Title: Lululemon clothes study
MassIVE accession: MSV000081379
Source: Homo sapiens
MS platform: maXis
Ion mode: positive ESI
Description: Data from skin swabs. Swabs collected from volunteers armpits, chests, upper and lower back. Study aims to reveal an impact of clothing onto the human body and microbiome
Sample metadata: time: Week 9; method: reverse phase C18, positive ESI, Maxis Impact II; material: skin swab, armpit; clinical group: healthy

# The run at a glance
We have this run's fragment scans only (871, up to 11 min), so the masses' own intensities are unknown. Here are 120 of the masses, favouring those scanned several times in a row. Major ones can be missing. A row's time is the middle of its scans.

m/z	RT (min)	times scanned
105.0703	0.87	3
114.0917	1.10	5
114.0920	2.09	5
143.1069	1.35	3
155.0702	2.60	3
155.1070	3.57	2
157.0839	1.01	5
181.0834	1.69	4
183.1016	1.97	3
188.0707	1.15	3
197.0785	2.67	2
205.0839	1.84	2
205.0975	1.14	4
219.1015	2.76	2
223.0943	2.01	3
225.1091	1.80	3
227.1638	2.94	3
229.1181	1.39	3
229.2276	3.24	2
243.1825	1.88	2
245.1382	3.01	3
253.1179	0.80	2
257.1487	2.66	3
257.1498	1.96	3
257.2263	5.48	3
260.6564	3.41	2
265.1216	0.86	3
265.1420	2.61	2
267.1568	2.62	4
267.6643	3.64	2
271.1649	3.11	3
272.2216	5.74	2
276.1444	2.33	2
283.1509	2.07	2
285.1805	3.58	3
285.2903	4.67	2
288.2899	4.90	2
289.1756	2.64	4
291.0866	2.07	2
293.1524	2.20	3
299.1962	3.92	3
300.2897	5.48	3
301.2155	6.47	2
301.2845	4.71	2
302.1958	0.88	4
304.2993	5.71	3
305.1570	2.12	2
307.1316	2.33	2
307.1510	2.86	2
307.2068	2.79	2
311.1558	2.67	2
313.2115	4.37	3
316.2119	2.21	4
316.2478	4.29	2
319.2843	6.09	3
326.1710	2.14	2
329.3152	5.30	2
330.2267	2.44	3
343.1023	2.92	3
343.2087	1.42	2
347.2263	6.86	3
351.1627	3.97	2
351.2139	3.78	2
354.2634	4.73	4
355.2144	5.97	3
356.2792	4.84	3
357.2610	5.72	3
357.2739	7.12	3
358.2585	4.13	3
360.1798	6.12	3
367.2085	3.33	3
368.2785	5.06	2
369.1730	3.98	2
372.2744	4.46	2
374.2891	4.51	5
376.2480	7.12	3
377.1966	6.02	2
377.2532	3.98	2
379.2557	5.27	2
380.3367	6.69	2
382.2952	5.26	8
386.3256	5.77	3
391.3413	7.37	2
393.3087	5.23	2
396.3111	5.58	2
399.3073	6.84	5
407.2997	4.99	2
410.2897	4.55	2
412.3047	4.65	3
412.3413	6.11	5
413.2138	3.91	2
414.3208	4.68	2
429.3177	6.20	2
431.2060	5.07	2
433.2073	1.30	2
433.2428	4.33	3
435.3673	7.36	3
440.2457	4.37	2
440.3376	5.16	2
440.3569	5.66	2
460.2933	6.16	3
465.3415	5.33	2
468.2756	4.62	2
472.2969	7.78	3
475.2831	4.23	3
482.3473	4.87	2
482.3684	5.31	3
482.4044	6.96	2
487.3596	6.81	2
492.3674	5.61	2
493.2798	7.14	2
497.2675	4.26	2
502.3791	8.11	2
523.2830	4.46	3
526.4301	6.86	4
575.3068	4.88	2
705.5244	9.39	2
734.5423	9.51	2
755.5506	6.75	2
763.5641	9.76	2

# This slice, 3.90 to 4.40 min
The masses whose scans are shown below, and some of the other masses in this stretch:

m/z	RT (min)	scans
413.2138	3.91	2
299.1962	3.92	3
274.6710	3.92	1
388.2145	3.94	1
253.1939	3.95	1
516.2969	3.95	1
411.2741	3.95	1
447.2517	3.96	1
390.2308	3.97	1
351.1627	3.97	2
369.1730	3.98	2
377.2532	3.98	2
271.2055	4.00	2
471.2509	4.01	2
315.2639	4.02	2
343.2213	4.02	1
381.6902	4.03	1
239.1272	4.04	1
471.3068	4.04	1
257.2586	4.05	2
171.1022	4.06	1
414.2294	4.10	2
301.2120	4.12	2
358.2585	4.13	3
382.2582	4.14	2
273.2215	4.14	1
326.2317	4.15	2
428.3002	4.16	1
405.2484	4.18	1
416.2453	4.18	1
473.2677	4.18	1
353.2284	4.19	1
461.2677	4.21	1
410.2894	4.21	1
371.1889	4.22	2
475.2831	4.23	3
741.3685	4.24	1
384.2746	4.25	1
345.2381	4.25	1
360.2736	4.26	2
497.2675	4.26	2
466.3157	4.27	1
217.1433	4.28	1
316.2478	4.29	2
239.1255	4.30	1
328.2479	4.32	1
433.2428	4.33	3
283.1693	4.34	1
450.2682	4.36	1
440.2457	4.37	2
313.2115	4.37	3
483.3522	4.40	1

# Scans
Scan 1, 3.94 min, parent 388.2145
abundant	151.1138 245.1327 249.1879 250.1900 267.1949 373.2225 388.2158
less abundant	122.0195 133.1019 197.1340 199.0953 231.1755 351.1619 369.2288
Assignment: Ion C19H34NO5S+, likely [M+H]+ of C19H33NO5S; structure open. A better scan would help confirm this.
Annotated peaks: 133.1019 = C10H13+; 199.0953 = C10H15O4+; 267.1949 = C16H27O3+; 388.2158 = C19H34NO5S+ precursor

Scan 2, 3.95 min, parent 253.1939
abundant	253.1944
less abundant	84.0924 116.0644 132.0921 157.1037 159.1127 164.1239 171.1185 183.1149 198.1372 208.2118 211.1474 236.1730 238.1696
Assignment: Composition C19H25+; not identified further. This ion alone may not settle the call.

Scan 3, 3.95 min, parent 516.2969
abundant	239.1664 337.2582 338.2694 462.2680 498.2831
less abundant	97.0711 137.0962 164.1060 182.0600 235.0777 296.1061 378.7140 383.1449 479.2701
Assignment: Tentative composition C26H46NO7S+. Class: Steroids and steroid derivatives.
Annotated peaks: 137.0962 = C9H13O+; 164.1060 = C10H14NO+; 182.0600 = C12H8NO+; 338.2694 = C20H36NO3+; 462.2680 = C26H40NO4S+ (3 H2O lost); 498.2831 = C26H44NO6S+ (H2O lost)

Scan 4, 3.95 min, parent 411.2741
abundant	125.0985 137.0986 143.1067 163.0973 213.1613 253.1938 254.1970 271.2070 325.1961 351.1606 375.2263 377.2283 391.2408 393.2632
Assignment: Losses from the precursor: H2O to 393.2632.

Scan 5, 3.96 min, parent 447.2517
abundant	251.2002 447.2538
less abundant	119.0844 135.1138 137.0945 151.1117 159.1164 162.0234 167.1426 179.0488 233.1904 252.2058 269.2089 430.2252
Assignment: Ion C21H39N2O6S+, likely [M+H]+ of C21H38N2O6S; structure open. Class: Carboxylic acids and derivatives.
Annotated peaks: 119.0844 = C9H11+; 135.1138 = C5H15N2O2+; 137.0945 = C9H13O+; 151.1117 = C10H15O+; 159.1164 = C12H15+; 162.0234 = C5H8NO3S+; 167.1426 = C11H19O+; 233.1904 = C16H25O+; 251.2002 = C16H27O2+; 269.2089 = C16H29O3+; 430.2252 = C21H36NO6S+ (NH3 lost); 447.2538 = C21H39N2O6S+ precursor

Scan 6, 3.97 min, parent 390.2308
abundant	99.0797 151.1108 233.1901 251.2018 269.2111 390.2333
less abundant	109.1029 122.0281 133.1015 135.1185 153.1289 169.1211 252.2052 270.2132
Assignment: Ion C19H36NO5S+, likely [M+H]+ of C19H35NO5S; structure open. A better scan would help confirm this.
Annotated peaks: 99.0797 = C6H11O+; 109.1029 = C8H13+; 122.0281 = C3H8NO2S+; 133.1015 = C10H13+; 135.1185 = C10H15+; 151.1108 = C10H15O+; 153.1289 = C10H17O+; 169.1211 = C10H17O2+; 233.1901 = C16H25O+; 251.2018 = C16H27O2+; 269.2111 = C16H29O3+; 390.2333 = C19H36NO5S+ precursor

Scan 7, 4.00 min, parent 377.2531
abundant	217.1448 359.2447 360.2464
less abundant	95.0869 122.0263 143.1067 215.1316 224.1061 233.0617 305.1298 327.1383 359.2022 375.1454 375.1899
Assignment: Composition C19H37O7+; not identified further. A better scan would help confirm this. Some main peaks are unassigned, so the spectrum may be mixed.

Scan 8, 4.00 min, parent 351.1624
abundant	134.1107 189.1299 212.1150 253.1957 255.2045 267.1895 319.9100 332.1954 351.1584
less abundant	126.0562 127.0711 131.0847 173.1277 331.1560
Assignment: Tentative composition C19H27O4S+. This ion alone may not settle the call.

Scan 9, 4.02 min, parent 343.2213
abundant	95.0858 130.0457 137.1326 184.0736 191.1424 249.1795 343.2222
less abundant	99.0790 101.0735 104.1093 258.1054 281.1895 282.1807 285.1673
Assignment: No confident match or formula.

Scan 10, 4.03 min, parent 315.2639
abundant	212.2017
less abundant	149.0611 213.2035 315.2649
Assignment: [M+H]+ of C17H34N2O3; best candidate, uncertain: 2-[3-(decanoylamino)propyl-dimethylazaniumyl]acetate, CCCCCCCCCC(=O)NCCC[N+](C)(C)CC(=O)[O-].
Ranked candidates for C17H34N2O3 [M+H]+: 2-[3-(decanoylamino)propyl-dimethylazaniumyl]acetate, CCCCCCCCCC(=O)NCCC[N+](C)(C)CC(=O)[O-] (0.52); none of these (0.48)
Annotated peaks: 149.0611 = C9H9O2+; 212.2017 = C13H26NO+; 315.2649 = C17H35N2O3+ precursor

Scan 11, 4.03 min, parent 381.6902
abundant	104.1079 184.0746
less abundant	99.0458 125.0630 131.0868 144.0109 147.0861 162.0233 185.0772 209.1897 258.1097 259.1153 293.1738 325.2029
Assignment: Fragments with one fitting formula: 104.1079 C5H14NO+, 99.0458 C5H7O2+. Possible markers: 104.1079 (choline).

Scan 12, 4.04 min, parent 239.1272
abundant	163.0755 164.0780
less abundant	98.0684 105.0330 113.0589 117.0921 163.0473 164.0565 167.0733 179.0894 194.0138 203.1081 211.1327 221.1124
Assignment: Ion C13H19O4+, likely [M+H]+ of C13H18O4; structure open.
Ranked candidates for C13H18O4 [M+H]+: 1-(2-hydroxypropoxy)propan-2-yl benzoate, CC(O)COCC(C)OC(=O)c1ccccc1 (0.35); 1-(1-hydroxypropan-2-yloxy)propan-2-yl benzoate, CC(CO)OCC(C)OC(=O)c1ccccc1 (0.08); none of these (0.57)
Annotated peaks: 105.0330 = C7H5O+; 113.0589 = C6H9O2+; 117.0921 = C6H13O2+; 163.0755 = C10H11O2+ (C3H8O2 lost); 203.1081 = C13H15O2+ (2 H2O lost); 211.1327 = C12H19O3+ (CO lost)

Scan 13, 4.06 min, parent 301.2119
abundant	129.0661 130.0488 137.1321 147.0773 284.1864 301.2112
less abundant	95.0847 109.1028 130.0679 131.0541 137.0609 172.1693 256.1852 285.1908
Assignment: Ion C15H29N2O4+, likely [M+H]+ of C15H28N2O4; structure open. Class: Carboxylic acids and derivatives.
Annotated peaks: 95.0847 = C7H11+; 109.1028 = C8H13+; 129.0661 = C5H9N2O2+; 130.0488 = C5H8NO3+; 137.0609 = C8H9O2+; 137.1321 = C10H17+; 147.0773 = C5H11N2O3+; 172.1693 = C10H22NO+; 284.1864 = C15H26NO4+ (NH3 lost); 301.2112 = C15H29N2O4+ precursor

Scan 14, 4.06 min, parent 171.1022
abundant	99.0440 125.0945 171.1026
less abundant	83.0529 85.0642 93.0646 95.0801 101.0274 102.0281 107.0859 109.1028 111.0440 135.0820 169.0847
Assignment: Ion C9H15O3+, likely [M+H]+ of C9H14O3; structure open.
Ranked candidates for C9H14O3 [M+H]+: 5-methyl-3-(2-oxobutyl)-dihydrofuran-2-one, CCC(=O)CC1CC(C)OC1=O (0.17); 4-methyl-1,6-dioxaspiro[4.5]dec-7-en-4-ol, CC1(O)CCOC12CCC=CO2 (0.06); 5-pentanoyloxolan-2-one, CCCCC(=O)C1CCC(=O)O1 (0.04); none of these (0.73)
Annotated peaks: 85.0642 = C5H9O+ (C4H6O2 lost); 99.0440 = C5H7O2+ (C4H8O lost); 107.0859 = C8H11+ (CH2O2 + H2O lost); 109.1028 = C8H13+ (CH2O3 lost); 111.0440 = C6H7O2+ (C3H8O lost); 125.0945 = C8H13O+ (CH2O2 lost); 135.0820 = C9H11O+ (2 H2O lost); 171.1026 = C9H15O3+ precursor

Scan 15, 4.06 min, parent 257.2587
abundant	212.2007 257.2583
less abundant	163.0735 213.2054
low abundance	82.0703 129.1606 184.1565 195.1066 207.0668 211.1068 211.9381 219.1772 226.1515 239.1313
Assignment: Tentative composition C15H33N2O+. A better scan would help confirm this.
Annotated peaks: 212.2007 = C13H26NO+ (C2H7N lost); 257.2583 = C15H33N2O+ precursor

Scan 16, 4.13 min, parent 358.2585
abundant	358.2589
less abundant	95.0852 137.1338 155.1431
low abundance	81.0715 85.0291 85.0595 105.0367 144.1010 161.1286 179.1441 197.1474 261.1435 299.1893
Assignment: Level 3: CAR 12:1;O | C19H35NO5 | [M+H]+.
Annotated peaks: 81.0715 = C6H9+; 85.0291 = C4H5O2+; 95.0852 = C7H11+; 137.1338 = C10H17+; 144.1010 = C7H14NO2+; 155.1431 = C10H19O+; 179.1441 = C12H19O+; 358.2589 = C19H36NO5+ precursor

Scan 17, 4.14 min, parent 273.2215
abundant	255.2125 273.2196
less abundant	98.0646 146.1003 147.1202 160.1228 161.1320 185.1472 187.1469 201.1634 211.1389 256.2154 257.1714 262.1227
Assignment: Composition C19H29O+; not identified further. Some main peaks are unassigned, so the spectrum may be mixed.

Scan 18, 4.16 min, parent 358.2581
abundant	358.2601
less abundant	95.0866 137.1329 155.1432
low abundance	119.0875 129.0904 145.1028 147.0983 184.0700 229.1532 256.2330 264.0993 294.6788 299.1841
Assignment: Tentative composition C19H36NO5+. A better scan would help confirm this.
Annotated peaks: 95.0866 = C7H11+; 119.0875 = C9H11+; 129.0904 = C7H13O2+; 137.1329 = C10H17+; 145.1028 = C11H13+; 155.1432 = C10H19O+; 299.1841 = C16H27O5+ (C3H9N lost); 358.2601 = C19H36NO5+ precursor

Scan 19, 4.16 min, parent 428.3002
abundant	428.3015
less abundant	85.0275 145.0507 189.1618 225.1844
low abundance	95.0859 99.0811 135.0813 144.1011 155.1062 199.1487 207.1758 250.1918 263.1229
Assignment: CAR 16:2;O2, C23H41NO6, [M+H]+; acylcarnitine by its class-specific fragments.
Annotated peaks: 85.0275 = C4H5O2+; 95.0859 = C7H11+; 99.0811 = C6H11O+; 135.0813 = C9H11O+; 144.1011 = C7H14NO2+; 145.0507 = C6H9O4+; 155.1062 = C9H15O2+; 189.1618 = C14H21+; 199.1487 = C15H19+; 207.1758 = C14H23O+; 225.1844 = C14H25O2+; 428.3015 = C23H42NO6+ precursor

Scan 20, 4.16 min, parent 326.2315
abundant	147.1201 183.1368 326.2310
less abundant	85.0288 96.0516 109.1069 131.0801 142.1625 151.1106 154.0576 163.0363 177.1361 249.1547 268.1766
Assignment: Tentative composition C18H32NO4+. A better scan would help confirm this. Some main peaks are unassigned, so the spectrum may be mixed.

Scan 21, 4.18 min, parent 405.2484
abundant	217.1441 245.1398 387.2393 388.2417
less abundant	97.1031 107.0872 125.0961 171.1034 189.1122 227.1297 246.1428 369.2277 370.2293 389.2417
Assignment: Tentative composition C20H37O8+.
Annotated peaks: 97.1031 = C7H13+; 107.0872 = C8H11+; 125.0961 = C8H13O+; 171.1034 = C9H15O3+; 189.1122 = C9H17O4+; 217.1441 = C11H21O4+; 227.1297 = C12H19O4+; 245.1398 = C12H21O5+; 369.2277 = C20H33O6+ (2 H2O lost); 387.2393 = C20H35O7+ (H2O lost)

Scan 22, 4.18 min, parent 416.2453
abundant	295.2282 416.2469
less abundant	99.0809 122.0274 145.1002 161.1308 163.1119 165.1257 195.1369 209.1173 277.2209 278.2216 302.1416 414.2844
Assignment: Tentative composition C21H38NO5S+.
Annotated peaks: 99.0809 = C6H11O+; 122.0274 = C3H8NO2S+; 145.1002 = C11H13+; 161.1308 = C12H17+; 163.1119 = C11H15O+; 165.1257 = C11H17O+; 195.1369 = C12H19O2+; 209.1173 = C12H17O3+; 277.2209 = C15H33O2S+; 295.2282 = C18H31O3+; 302.1416 = C14H24NO4S+; 416.2469 = C21H38NO5S+ precursor

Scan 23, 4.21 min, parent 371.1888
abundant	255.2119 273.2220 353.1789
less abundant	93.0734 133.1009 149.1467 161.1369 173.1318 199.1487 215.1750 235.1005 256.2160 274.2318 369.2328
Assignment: [M+H]+ of C19H30O5S; best candidate, uncertain: epiandrosterone sulfate, CC12CCC3C(CCC4CC(OS(=O)(=O)O)CCC43C)C1CCC2=O. Class: Steroids and steroid derivatives.
Ranked candidates for C19H30O5S [M+H]+: epiandrosterone sulfate, CC12CCC3C(CCC4CC(OS(=O)(=O)O)CCC43C)C1CCC2=O (0.64); 5alpha-dihydrotestosterone sulfate, CC12CCC(=O)CC1CCC1C2CCC2(C)C(OS(=O)(=O)O)CCC12 (0.11); CC12CCC3C(CCC4=CCCCC43C)C1C(O)(OS(=O)(=O)O)CC2 (0.07); CC12CCCC1C1CC=C3CC(OS(=O)(=O)O)CC(O)C3(C)C1CC2 (0.05); none of these (0.13)
Annotated peaks: 133.1009 = C10H13+; 161.1369 = C9H21S+; 173.1318 = C13H17+; 199.1487 = C15H19+; 235.1005 = C10H19O4S+; 255.2119 = C16H31S+; 273.2220 = C19H29O+ (H2O4S lost); 353.1789 = C19H29O4S+ (H2O lost)

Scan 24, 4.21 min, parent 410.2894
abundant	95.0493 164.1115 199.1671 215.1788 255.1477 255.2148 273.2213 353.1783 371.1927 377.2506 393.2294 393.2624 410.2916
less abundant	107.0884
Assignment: Tentative composition C23H40NO5+.

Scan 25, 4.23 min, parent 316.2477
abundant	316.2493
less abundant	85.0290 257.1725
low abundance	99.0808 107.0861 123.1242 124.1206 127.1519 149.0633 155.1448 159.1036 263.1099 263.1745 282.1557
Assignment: Level 3: CAR 10:0 | C17H33NO4 | [M+H]+.
Annotated peaks: 85.0290 = C4H5O2+; 99.0808 = C6H11O+; 107.0861 = C8H11+; 155.1448 = C10H19O+; 257.1725 = C14H25O4+ (C3H9N lost); 316.2493 = C17H34NO4+ precursor

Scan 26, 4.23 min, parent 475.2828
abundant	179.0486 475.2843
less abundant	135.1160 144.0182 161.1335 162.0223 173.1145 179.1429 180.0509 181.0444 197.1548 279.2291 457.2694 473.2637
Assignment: Ion C23H43N2O6S+, likely [M+H]+ of C23H42N2O6S; structure open. Class: Carboxylic acids and derivatives.
Annotated peaks: 135.1160 = C10H15+; 161.1335 = C12H17+; 162.0223 = C5H8NO3S+; 179.1429 = C12H19O+; 197.1548 = C12H21O2+; 457.2694 = C23H41N2O5S+ (H2O lost); 475.2843 = C23H43N2O6S+ precursor

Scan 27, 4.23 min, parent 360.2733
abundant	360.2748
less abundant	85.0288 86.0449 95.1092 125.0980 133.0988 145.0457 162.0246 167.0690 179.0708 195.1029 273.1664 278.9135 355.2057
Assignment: Tentative composition C19H38NO5+. A better scan would help confirm this.

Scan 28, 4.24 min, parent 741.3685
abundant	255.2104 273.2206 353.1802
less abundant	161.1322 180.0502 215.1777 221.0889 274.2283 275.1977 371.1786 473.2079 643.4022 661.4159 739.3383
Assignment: Comes out with scan 23, and together they fit one molecule, C19H30O5S, as [M+H]+ there and [2M+H]+ here. That would make the ion C38H61O10S2+.
Annotated peaks: 161.1322 = C12H17+; 215.1777 = C16H23+; 255.2104 = C19H27+; 273.2206 = C19H29O+; 275.1977 = C18H27O2+; 473.2079 = C23H37O6S2+; 643.4022 = C38H59O6S+ (H2O4S lost); 661.4159 = C38H61O7S+ (SO3 lost)

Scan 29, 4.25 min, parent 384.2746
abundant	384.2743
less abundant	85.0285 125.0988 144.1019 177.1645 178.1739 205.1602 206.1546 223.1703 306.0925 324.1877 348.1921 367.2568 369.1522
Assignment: Tentative composition C21H38NO5+.

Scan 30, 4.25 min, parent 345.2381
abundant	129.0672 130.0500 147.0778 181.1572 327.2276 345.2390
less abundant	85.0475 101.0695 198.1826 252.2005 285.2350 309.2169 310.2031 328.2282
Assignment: Ion C17H33N2O5+, likely [M+H]+ of C17H32N2O5; structure open. Class: Carboxylic acids and derivatives.
Annotated peaks: 101.0695 = C4H9N2O+; 129.0672 = C5H9N2O2+; 130.0500 = C5H8NO3+; 147.0778 = C5H11N2O3+; 181.1572 = C12H21O+; 309.2169 = C17H29N2O3+ (2 H2O lost); 310.2031 = C17H28NO4+ (H2O + NH3 lost); 327.2276 = C17H31N2O4+ (H2O lost); 345.2390 = C17H33N2O5+ precursor

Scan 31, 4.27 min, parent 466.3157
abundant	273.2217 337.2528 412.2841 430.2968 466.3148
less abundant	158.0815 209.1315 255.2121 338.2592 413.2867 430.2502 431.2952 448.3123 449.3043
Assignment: [M+H]+ of C26H43NO6; probably glycocholic acid, CC(CCC(=O)NCC(=O)O)C1CCC2C3C(O)CC4CC(O)CCC4(C)C3CC(O)C12C or a near isomer. Class: Steroids and steroid derivatives.
Annotated peaks: 158.0815 = C7H12NO3+; 209.1315 = C16H17+; 255.2121 = C19H27+; 273.2217 = C19H29O+; 337.2528 = C24H33O+; 412.2841 = C26H38NO3+ (3 H2O lost); 430.2968 = C26H40NO4+ (2 H2O lost); 466.3148 = C26H44NO6+ precursor

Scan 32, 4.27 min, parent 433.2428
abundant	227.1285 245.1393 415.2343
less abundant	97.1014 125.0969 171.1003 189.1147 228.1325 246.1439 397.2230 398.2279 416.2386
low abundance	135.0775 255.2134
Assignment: Tentative composition C21H37O9+.
Annotated peaks: 97.1014 = C7H13+; 125.0969 = C8H13O+; 171.1003 = C9H15O3+; 227.1285 = C12H19O4+; 245.1393 = C12H21O5+; 255.2134 = C19H27+; 397.2230 = C21H33O7+ (2 H2O lost); 415.2343 = C21H35O8+ (H2O lost)

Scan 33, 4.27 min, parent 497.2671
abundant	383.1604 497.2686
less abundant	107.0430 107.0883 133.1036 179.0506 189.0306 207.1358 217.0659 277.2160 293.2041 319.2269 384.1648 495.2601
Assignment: Appears at about the same time as scan 26, and together they fit one molecule, C23H42N2O6S, as [M+H]+ there and [M+Na]+ here. So this ion is probably C23H42N2NaO6S+.
Annotated peaks: 133.1036 = C7H17S+; 383.1604 = C16H28N2NaO5S+; 497.2686 = C23H42N2NaO6S+ precursor

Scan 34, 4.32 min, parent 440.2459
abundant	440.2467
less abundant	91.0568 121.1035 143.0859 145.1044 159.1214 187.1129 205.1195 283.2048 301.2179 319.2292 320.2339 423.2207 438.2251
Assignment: Composition C23H38NO5S+; not identified further.
Annotated peaks: 91.0568 = C4H11S+; 143.0859 = C11H11+; 145.1044 = C8H17S+; 159.1214 = C9H19S+; 187.1129 = C13H15O+; 283.2048 = C20H27O+; 423.2207 = C23H35O5S+ (NH3 lost); 440.2467 = C23H38NO5S+ precursor

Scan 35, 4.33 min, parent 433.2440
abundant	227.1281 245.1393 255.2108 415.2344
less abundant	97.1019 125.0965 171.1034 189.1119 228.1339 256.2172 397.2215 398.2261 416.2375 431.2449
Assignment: Tentative composition C21H37O9+.
Annotated peaks: 97.1019 = C7H13+; 125.0965 = C8H13O+; 171.1034 = C9H15O3+; 189.1119 = C9H17O4+; 227.1281 = C12H19O4+; 245.1393 = C12H21O5+; 255.2108 = C19H27+; 397.2215 = C21H33O7+ (2 H2O lost); 415.2344 = C21H35O8+ (H2O lost)

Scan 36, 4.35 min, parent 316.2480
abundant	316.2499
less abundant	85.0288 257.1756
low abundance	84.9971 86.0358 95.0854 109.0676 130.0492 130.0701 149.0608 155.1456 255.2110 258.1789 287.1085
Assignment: Lipid: CAR 10:0 (C17H33NO4, [M+H]+). Branching and the place of the chain on the backbone are not determined.
Annotated peaks: 85.0288 = C4H5O2+; 95.0854 = C7H11+; 130.0492 = C5H8NO3+; 149.0608 = C9H9O2+; 257.1756 = C14H25O4+ (C3H9N lost); 316.2499 = C17H34NO4+ precursor

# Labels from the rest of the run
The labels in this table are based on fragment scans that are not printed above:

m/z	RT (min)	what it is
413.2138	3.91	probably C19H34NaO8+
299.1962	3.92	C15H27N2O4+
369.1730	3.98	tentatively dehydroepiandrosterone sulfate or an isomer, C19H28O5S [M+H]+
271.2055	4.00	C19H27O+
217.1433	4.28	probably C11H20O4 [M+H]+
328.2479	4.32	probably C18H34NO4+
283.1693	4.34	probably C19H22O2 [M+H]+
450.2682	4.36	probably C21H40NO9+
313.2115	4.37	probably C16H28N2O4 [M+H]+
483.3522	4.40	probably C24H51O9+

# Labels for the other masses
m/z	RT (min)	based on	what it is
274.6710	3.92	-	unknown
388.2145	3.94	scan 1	probably C19H33NO5S [M+H]+
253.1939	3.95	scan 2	probably C19H25+
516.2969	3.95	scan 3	tentatively C26H46NO7S+
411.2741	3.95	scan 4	unknown
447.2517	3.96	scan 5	probably C21H38N2O6S [M+H]+
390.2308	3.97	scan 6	probably C19H35NO5S [M+H]+
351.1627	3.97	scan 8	tentatively C19H27O4S+
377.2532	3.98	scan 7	probably C19H37O7+ (the spectrum may be mixed)
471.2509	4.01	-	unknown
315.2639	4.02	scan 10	tentatively 2-[3-(decanoylamino)propyl-dimethylazaniumyl]acetate, C17H34N2O3 [M+H]+, usually a lab contaminant
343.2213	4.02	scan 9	unknown
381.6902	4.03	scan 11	unknown
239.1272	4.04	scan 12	probably C13H18O4 [M+H]+
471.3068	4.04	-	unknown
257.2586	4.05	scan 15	tentatively C15H33N2O+
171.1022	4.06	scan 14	probably C9H14O3 [M+H]+
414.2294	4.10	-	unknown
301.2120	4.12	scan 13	probably C15H28N2O4 [M+H]+
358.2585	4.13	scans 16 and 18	CAR 12:1;O, C19H35NO5 [M+H]+
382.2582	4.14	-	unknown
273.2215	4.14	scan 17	probably C19H29O+ (the spectrum may be mixed)
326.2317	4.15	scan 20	tentatively C18H32NO4+ (the spectrum may be mixed)
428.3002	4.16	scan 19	CAR 16:2;O2, C23H41NO6 [M+H]+
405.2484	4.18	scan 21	tentatively C20H37O8+
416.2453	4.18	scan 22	tentatively C21H38NO5S+
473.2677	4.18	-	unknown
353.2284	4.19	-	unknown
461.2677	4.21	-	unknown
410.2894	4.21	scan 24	tentatively C23H40NO5+
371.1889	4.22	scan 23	tentatively epiandrosterone sulfate, C19H30O5S [M+H]+
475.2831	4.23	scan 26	probably C23H42N2O6S [M+H]+
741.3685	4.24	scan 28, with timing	probably [2M+H]+ of the molecule that gives 371.1889 (tentatively epiandrosterone sulfate)
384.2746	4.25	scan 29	tentatively C21H38NO5+
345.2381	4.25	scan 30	probably C17H32N2O5 [M+H]+
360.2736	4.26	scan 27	tentatively C19H38NO5+
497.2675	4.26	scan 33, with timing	probably [M+Na]+ of the molecule that gives 475.2831 (C23H42N2O6S)
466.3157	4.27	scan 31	likely glycocholic acid or an isomer, C26H43NO6 [M+H]+
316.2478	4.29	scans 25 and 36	CAR 10:0, C17H33NO4 [M+H]+
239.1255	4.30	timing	probably [M+Na]+ of the molecule that gives 217.1433 (C11H20O4)
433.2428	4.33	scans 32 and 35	tentatively C21H37O9+
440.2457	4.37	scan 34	C23H38NO5S+

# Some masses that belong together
- At 4.22 min, 2 masses probably come from one molecule, tentatively epiandrosterone sulfate (C19H30O5S): 371.1889 [M+H]+ and 741.3685 [2M+H]+.
- At 4.23 min, 2 masses probably come from one molecule, C23H42N2O6S: 475.2831 [M+H]+ and 497.2675 [M+Na]+.
- At 4.28 min, 2 masses probably come from one molecule, C11H20O4: 217.1433 [M+H]+ and 239.1255 [M+Na]+.